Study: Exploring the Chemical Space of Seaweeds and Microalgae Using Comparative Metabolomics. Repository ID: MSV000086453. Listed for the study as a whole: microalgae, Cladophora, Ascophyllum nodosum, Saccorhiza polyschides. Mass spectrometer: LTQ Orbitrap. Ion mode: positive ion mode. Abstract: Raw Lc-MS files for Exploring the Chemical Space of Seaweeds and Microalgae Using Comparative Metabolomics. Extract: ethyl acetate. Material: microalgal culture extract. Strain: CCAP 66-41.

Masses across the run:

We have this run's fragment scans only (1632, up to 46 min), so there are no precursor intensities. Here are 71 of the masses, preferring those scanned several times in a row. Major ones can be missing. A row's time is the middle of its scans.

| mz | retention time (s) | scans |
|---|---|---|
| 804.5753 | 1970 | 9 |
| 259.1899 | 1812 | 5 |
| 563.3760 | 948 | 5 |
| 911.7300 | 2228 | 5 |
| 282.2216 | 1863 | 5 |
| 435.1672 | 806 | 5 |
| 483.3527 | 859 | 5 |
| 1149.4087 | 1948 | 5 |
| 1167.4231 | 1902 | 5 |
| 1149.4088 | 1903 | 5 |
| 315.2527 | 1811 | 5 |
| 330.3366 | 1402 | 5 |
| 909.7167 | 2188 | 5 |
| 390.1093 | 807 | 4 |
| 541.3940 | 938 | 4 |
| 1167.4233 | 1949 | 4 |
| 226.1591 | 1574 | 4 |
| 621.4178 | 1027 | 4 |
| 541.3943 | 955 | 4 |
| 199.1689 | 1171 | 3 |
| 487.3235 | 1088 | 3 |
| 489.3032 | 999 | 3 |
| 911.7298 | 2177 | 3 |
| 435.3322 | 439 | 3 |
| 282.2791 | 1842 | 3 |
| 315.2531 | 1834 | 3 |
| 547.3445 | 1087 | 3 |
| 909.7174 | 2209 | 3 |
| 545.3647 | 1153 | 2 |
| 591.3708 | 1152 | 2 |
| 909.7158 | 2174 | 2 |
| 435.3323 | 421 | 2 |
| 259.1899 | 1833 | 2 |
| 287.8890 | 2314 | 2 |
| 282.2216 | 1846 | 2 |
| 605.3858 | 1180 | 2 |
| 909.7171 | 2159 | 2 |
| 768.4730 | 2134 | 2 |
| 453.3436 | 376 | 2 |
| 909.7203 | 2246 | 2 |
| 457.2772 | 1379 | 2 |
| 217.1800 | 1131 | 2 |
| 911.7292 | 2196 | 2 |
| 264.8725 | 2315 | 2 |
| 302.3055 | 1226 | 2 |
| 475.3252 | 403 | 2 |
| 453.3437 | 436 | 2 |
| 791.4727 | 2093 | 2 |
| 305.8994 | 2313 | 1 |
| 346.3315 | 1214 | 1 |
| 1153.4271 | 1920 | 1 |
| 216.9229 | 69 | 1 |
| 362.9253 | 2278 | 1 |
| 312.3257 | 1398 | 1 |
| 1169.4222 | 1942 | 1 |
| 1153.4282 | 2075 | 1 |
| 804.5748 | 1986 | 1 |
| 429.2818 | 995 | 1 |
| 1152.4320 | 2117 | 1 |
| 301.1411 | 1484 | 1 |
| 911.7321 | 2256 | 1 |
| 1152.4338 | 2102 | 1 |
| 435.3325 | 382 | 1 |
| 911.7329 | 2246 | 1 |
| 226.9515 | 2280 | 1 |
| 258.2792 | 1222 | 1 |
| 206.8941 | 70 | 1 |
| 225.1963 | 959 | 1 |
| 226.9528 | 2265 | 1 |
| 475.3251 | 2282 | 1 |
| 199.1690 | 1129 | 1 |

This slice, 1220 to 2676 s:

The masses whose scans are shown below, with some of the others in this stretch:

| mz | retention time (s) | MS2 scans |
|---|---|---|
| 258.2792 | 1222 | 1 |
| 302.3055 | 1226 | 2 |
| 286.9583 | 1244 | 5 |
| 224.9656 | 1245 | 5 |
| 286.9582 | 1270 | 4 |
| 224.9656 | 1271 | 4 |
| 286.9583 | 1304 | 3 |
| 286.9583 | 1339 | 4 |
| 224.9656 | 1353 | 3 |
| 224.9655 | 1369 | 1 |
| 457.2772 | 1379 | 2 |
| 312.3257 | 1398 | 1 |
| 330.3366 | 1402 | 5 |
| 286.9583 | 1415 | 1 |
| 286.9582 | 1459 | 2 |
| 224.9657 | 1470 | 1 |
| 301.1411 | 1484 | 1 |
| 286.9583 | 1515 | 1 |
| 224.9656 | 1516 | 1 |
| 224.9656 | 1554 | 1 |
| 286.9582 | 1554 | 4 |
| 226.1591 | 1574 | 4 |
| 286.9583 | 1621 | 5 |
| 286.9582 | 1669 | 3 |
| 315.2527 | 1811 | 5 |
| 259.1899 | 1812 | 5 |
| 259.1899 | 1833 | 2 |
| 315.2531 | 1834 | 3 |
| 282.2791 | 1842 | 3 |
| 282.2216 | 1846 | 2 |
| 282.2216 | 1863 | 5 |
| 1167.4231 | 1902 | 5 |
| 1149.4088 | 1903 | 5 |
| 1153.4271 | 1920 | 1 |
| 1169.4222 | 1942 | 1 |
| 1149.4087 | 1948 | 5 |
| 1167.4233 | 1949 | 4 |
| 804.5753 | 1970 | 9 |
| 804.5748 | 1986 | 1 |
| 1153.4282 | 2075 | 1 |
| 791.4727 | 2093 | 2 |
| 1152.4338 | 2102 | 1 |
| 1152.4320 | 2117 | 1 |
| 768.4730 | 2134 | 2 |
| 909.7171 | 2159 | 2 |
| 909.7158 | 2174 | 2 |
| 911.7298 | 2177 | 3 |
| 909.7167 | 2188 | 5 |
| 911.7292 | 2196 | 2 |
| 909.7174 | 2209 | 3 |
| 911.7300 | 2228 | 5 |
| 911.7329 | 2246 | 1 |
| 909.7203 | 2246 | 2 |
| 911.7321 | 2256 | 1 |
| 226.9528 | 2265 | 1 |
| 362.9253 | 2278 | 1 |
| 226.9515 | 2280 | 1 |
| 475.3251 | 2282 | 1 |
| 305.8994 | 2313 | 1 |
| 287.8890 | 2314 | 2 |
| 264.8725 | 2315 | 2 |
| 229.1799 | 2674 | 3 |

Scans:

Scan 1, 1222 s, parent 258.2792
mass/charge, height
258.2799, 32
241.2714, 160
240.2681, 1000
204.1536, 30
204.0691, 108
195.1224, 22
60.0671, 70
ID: Ion C16H36NO+, likely [M+H]+ of C16H35NO; structure open. Estimated probability 0.98.
Peak assignments: m/z 240.2681 C16H34N+ loss of H2O; m/z 258.2799 precursor

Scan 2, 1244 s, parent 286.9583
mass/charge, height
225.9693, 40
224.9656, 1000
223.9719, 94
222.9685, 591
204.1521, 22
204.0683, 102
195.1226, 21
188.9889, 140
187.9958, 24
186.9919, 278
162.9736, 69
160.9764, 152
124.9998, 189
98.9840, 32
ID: Best ion formula, uncertain: C6H13Cl3O4P+. What was isolated is the M+2 isotope of that ion.

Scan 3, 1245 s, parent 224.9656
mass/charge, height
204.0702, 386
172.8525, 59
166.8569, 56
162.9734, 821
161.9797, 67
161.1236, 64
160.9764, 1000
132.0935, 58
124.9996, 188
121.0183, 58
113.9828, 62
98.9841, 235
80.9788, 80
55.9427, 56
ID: Reads as inorganic or metal-containing ion. Estimated probability 0.80.

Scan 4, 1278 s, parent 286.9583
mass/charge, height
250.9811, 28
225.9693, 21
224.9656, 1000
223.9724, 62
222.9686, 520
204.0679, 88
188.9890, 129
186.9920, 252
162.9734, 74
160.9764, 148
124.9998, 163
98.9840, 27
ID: Ion formula C6H13Cl3O4P+; adduct and structure open. What was isolated is the M+2 isotope of that ion.

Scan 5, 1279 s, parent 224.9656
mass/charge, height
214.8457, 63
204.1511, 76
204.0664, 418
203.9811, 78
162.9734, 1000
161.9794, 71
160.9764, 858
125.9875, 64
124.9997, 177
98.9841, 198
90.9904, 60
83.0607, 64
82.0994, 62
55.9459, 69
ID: Reads as inorganic or metal-containing ion. Estimated probability 0.80.

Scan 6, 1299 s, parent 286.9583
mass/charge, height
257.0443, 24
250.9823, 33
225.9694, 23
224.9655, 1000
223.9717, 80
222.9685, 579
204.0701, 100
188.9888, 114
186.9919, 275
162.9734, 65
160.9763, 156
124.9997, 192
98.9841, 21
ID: Best ion formula, uncertain: C6H13Cl3O4P+. What was isolated is the M+2 isotope of that ion.

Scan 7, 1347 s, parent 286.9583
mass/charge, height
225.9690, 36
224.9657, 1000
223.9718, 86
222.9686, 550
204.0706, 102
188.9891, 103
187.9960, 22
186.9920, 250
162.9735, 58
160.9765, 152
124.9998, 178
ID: Ion formula C6H13Cl3O4P+; adduct and structure open. What was isolated is the M+2 isotope of that ion.

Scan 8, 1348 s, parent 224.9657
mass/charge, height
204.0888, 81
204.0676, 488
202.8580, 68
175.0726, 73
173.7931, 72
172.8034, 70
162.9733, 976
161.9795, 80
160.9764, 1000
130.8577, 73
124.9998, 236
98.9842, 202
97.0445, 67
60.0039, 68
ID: Reads as inorganic or metal-containing ion. Estimated probability 0.80.

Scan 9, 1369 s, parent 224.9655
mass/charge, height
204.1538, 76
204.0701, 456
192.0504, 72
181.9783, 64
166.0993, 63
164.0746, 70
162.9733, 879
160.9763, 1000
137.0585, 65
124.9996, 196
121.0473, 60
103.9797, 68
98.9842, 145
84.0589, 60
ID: Reads as inorganic or metal-containing ion. Estimated probability 0.80.

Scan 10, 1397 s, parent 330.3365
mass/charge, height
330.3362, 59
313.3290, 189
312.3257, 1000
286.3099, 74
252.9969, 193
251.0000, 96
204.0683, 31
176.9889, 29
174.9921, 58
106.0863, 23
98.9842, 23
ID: Best ion formula, uncertain: C20H44NO2+. Estimated probability 0.84.
Candidates for C20H43NO2 [M+H]+, with the chance of each: 2-[hexadecyl(2-hydroxyethyl)amino]ethanol, CCCCCCCCCCCCCCCCN(CCO)CCO 0.19; not listed 0.81
Peak assignments: m/z 286.3099 C18H40NO+ loss of C2H4O; m/z 312.3257 C20H42NO+ loss of H2O; m/z 330.3362 precursor

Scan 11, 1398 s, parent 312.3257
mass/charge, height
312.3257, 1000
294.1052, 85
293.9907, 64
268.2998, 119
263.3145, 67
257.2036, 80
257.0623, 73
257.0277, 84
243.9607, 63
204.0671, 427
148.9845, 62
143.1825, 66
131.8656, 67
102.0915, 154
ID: Best ion formula, uncertain: C20H42NO+. This ion alone may not settle the call.

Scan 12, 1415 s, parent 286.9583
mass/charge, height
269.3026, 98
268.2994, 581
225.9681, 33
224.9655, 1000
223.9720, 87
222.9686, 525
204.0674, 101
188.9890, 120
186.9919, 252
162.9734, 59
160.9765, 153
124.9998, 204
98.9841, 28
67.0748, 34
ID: Best ion formula, uncertain: C6H13Cl3O4P+. What was isolated is the M+2 isotope of that ion.

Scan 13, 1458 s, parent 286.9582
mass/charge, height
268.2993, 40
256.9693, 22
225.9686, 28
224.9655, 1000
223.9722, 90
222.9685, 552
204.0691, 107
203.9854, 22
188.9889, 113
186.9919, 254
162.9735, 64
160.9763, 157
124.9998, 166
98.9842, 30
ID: Ion formula C6H13Cl3O4P+; adduct and structure open. What was isolated is the M+2 isotope of that ion.

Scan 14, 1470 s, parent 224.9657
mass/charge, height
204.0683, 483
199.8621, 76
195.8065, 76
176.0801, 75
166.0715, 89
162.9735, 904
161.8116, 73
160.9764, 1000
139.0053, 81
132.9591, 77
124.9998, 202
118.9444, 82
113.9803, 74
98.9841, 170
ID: Reads as inorganic or metal-containing ion. Estimated probability 0.65.

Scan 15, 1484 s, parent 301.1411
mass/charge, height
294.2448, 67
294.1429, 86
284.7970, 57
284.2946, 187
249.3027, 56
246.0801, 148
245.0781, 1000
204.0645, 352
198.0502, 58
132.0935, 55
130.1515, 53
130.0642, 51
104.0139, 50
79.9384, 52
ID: Ion C16H22NaO4+, likely [M+Na]+ of C16H22O4; structure open. A better scan would help confirm this. Estimated probability 0.74.
Candidates for C16H22O4 [M+Na]+, with the chance of each: Diisobutyl phthalate, CC(C)COC(=O)c1ccccc1C(=O)OCC(C)C 0.16; not listed 0.84
Peak assignments: m/z 245.0781 C12H14NaO4+ loss of C4H8

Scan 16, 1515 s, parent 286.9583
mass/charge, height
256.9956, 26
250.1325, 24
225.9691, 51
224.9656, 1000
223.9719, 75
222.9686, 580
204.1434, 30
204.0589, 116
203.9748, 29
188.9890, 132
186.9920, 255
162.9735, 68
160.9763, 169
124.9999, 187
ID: Reads as inorganic or metal-containing ion. Estimated probability 0.80.

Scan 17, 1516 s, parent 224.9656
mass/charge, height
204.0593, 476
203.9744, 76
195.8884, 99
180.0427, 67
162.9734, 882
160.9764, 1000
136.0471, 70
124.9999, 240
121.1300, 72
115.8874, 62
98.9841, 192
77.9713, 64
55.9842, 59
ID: Reads as inorganic or metal-containing ion. Estimated probability 0.80.

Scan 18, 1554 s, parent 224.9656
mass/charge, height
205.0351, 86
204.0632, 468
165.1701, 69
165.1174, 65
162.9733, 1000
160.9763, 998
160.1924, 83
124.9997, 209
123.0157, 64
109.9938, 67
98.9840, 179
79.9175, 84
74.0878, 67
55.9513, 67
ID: Reads as inorganic or metal-containing ion. Estimated probability 0.80.

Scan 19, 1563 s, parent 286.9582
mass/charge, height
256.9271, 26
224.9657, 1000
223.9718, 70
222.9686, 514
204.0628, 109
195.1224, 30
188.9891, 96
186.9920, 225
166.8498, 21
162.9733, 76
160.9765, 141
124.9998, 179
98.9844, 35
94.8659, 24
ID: Best ion formula, uncertain: C6H13Cl3O4P+. What was isolated is the M+2 isotope of that ion.

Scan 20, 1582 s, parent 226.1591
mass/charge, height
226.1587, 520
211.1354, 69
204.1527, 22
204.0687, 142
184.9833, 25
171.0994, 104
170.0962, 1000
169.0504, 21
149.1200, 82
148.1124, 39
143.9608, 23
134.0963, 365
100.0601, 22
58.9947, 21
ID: Ion formula C16H20N+; adduct and structure open. A better scan would help confirm this. Estimated probability 0.98.
Peak assignments: m/z 134.0963 C9H12N+ loss of C7H8; m/z 170.0962 C12H12N+ loss of C4H8; m/z 226.1587 precursor

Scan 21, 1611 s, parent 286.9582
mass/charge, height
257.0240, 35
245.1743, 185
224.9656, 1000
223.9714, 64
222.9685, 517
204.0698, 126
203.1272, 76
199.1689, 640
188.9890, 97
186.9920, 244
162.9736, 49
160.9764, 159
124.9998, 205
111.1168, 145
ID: Best ion formula, uncertain: C6H13Cl3O4P+. What was isolated is the M+2 isotope of that ion.

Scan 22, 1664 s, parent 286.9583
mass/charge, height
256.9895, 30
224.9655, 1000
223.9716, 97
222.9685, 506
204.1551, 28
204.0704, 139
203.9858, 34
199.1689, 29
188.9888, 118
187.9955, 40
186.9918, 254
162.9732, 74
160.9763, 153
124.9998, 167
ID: Ion formula C6H13Cl3O4P+; adduct and structure open. What was isolated is the M+2 isotope of that ion.

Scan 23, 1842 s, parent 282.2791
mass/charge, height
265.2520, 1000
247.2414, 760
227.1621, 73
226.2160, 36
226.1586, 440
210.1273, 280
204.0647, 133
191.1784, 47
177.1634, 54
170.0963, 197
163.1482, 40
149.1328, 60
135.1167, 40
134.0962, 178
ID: Ion formula C18H36NO+; adduct and structure open. Estimated probability 1.00.
Peak assignments: m/z 149.1328 C11H17+; m/z 247.2414 C18H31+ loss of H2O + NH3; m/z 265.2520 C18H33O+ loss of NH3

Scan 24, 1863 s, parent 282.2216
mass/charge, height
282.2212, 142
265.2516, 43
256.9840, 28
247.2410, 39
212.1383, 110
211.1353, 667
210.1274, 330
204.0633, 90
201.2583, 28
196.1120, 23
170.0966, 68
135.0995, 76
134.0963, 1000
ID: Ion C20H28N+, likely [M+H]+ of C20H27N; structure open. Estimated probability 0.98. Likely class: Benzene and substituted derivatives.
Candidates for C20H27N [M+H]+, with the chance of each: N-phenyl-4-(2,4,4-trimethylpentan-2-yl)aniline, CC(C)(C)CC(C)(C)c1ccc(Nc2ccccc2)cc1 0.32; DBDPA, CC(C)(C)c1ccc(Nc2ccc(C(C)(C)C)cc2)cc1 0.04; not listed 0.64
Peak assignments: m/z 134.0963 C9H12N+; m/z 170.0966 C12H12N+; m/z 210.1274 C15H16N+ loss of C5H12; m/z 211.1353 C15H17N+•; m/z 282.2212 precursor

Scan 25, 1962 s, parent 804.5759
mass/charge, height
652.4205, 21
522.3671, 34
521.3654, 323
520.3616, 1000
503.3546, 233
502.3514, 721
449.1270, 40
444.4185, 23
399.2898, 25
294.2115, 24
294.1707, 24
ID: Ion formula C50H78NO7+; adduct and structure open.

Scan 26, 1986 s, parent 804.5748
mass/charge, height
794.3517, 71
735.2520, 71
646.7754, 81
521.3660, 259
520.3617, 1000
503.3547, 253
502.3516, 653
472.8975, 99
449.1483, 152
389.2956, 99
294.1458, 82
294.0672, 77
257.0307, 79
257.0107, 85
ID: Best ion formula, uncertain: C50H78NO7+. A better scan would help confirm this. Estimated probability 0.58.
Peak assignments: m/z 502.3516 C30H48NO5+; m/z 520.3617 C30H50NO6+

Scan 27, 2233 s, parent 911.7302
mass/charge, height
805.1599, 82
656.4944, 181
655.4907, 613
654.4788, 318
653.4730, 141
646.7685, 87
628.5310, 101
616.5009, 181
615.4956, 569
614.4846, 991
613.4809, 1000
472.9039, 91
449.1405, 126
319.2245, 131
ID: Best ion formula, uncertain: C55H100NaO8+.
Peak assignments: m/z 319.2245 C18H32NaO3+; m/z 615.4956 C37H68NaO5+; m/z 655.4907 C39H68NaO6+

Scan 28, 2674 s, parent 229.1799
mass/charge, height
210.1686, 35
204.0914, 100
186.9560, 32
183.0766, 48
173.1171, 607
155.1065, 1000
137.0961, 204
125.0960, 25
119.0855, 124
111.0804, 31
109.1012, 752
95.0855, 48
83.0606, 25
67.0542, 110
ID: Ion C13H25O3+, likely [M+H]+ of C13H24O3; structure open. Estimated probability 0.72.
Peak assignments: m/z 67.0542 C5H7+; m/z 95.0855 C7H11+; m/z 109.1012 C8H13+; m/z 119.0855 C9H11+; m/z 155.1065 C9H15O2+ loss of C4H10O; m/z 173.1171 C9H17O3+ loss of C4H8

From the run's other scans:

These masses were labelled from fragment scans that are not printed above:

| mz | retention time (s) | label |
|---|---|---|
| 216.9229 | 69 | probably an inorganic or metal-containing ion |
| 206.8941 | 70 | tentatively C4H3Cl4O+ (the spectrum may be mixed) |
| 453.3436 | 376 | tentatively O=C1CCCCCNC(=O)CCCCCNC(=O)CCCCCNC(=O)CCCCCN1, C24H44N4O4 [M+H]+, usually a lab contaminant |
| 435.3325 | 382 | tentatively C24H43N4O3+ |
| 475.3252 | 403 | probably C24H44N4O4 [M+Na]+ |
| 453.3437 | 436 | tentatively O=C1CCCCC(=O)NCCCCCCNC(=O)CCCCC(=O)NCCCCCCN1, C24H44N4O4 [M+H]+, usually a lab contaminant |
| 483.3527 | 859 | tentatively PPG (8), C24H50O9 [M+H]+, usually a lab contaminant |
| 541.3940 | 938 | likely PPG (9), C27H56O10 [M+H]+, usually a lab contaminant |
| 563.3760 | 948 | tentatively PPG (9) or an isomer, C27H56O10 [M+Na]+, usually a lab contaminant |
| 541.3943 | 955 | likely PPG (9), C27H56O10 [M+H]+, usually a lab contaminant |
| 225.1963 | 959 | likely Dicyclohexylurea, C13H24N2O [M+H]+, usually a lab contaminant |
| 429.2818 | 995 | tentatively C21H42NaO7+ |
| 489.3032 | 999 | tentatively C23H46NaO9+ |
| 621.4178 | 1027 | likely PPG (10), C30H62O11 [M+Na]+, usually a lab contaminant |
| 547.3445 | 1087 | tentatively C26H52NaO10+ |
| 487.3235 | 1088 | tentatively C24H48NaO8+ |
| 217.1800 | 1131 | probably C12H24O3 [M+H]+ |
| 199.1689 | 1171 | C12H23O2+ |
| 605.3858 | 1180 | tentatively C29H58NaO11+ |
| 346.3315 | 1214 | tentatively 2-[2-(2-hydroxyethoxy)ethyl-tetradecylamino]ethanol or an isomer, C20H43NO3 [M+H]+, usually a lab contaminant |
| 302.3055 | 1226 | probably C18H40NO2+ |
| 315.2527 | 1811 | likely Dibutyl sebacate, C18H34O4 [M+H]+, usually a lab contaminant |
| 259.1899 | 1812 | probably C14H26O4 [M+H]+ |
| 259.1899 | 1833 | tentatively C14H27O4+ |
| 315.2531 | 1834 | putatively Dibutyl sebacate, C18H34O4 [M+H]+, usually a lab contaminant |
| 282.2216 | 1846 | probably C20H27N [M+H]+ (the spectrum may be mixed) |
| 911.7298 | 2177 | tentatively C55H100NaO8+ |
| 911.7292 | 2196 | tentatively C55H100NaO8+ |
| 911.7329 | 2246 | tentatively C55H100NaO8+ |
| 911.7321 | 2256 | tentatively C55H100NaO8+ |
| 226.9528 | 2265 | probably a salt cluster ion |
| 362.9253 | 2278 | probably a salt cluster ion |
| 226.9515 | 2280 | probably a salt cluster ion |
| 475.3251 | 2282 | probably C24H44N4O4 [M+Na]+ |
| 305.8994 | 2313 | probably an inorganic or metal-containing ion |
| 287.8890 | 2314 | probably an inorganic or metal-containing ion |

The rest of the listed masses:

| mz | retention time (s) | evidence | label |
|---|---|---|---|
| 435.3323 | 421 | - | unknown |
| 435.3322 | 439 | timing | probably [M+H-H2O]+ of the molecule that gives 453.3437 (tentatively O=C1CCCCC(=O)NCCCCCCNC(=O)CCCCC(=O)NCCCCCCN1), usually a lab contaminant |
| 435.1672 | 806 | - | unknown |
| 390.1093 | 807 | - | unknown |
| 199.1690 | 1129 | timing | probably [M+H-H2O]+ of the molecule that gives 217.1800 (C12H24O3) |
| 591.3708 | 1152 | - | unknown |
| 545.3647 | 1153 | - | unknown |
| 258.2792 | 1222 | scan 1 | probably C16H35NO [M+H]+ |
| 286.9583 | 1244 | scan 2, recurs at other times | perhaps an isotope peak of C6H13Cl3O4P+ (perhaps background, or a peak's tail) |
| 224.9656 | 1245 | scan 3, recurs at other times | probably an inorganic or metal-containing ion (perhaps background, or a peak's tail) |
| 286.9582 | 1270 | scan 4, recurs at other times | perhaps an isotope peak of C6H13Cl3O4P+ (perhaps background, or a peak's tail) |
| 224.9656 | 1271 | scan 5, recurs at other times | probably an inorganic or metal-containing ion (perhaps background, or a peak's tail) |
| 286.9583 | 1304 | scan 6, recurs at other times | perhaps an isotope peak of C6H13Cl3O4P+ (perhaps background, or a peak's tail) |
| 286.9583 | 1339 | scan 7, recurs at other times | perhaps an isotope peak of C6H13Cl3O4P+ (perhaps background, or a peak's tail) |
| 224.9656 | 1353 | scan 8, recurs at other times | probably an inorganic or metal-containing ion (perhaps background, or a peak's tail) |
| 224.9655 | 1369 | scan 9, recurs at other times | probably an inorganic or metal-containing ion (perhaps background, or a peak's tail) |
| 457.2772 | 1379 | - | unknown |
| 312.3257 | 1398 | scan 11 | tentatively C20H42NO+ |
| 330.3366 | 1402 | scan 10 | tentatively C20H44NO2+ |
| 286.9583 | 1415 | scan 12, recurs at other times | perhaps an isotope peak of C6H13Cl3O4P+ (perhaps background, or a peak's tail) |
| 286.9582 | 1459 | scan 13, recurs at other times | perhaps an isotope peak of C6H13Cl3O4P+ (perhaps background, or a peak's tail) |
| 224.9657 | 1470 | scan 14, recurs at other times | probably an inorganic or metal-containing ion (perhaps background, or a peak's tail) |
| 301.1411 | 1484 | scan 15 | probably C16H22O4 [M+Na]+ |
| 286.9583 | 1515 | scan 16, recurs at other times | probably an inorganic or metal-containing ion (perhaps background, or a peak's tail) |
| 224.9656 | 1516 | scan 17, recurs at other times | probably an inorganic or metal-containing ion (perhaps background, or a peak's tail) |
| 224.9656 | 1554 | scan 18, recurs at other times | probably an inorganic or metal-containing ion (perhaps background, or a peak's tail) |
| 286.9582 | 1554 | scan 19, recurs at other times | perhaps an isotope peak of C6H13Cl3O4P+ (perhaps background, or a peak's tail) |
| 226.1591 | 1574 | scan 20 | probably C16H20N+ |
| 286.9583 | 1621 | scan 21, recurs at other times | perhaps an isotope peak of C6H13Cl3O4P+ (perhaps background, or a peak's tail) |
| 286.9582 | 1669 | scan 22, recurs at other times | perhaps an isotope peak of C6H13Cl3O4P+ (perhaps background, or a peak's tail) |
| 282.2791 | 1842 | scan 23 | C18H36NO+ |
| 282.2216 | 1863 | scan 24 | probably C20H27N [M+H]+ |
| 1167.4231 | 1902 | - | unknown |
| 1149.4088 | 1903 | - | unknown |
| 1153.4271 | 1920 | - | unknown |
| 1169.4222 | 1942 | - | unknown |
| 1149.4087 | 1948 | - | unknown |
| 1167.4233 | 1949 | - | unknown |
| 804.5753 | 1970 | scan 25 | probably C50H78NO7+ |
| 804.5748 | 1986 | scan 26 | tentatively C50H78NO7+ |
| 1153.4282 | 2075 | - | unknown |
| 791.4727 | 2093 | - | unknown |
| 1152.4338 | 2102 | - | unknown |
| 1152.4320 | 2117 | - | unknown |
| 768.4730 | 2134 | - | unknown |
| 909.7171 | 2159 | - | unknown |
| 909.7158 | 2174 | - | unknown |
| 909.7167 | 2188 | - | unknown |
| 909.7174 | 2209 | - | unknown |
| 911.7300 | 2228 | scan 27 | tentatively C55H100NaO8+ |
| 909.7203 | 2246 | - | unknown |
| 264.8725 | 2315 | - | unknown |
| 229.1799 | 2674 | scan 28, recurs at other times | probably C13H24O3 [M+H]+ (perhaps background, or a peak's tail) |

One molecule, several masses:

- At 436 s, 2 masses probably come from one molecule, tentatively O=C1CCCCC(=O)NCCCCCCNC(=O)CCCCC(=O)NCCCCCCN1 (C24H44N4O4), usually a lab contaminant: 453.3437 [M+H]+ and 435.3322 [M+H-H2O]+.
- At 1131 s, 2 masses probably come from one molecule, C12H24O3: 217.1800 [M+H]+ and 199.1690 [M+H-H2O]+.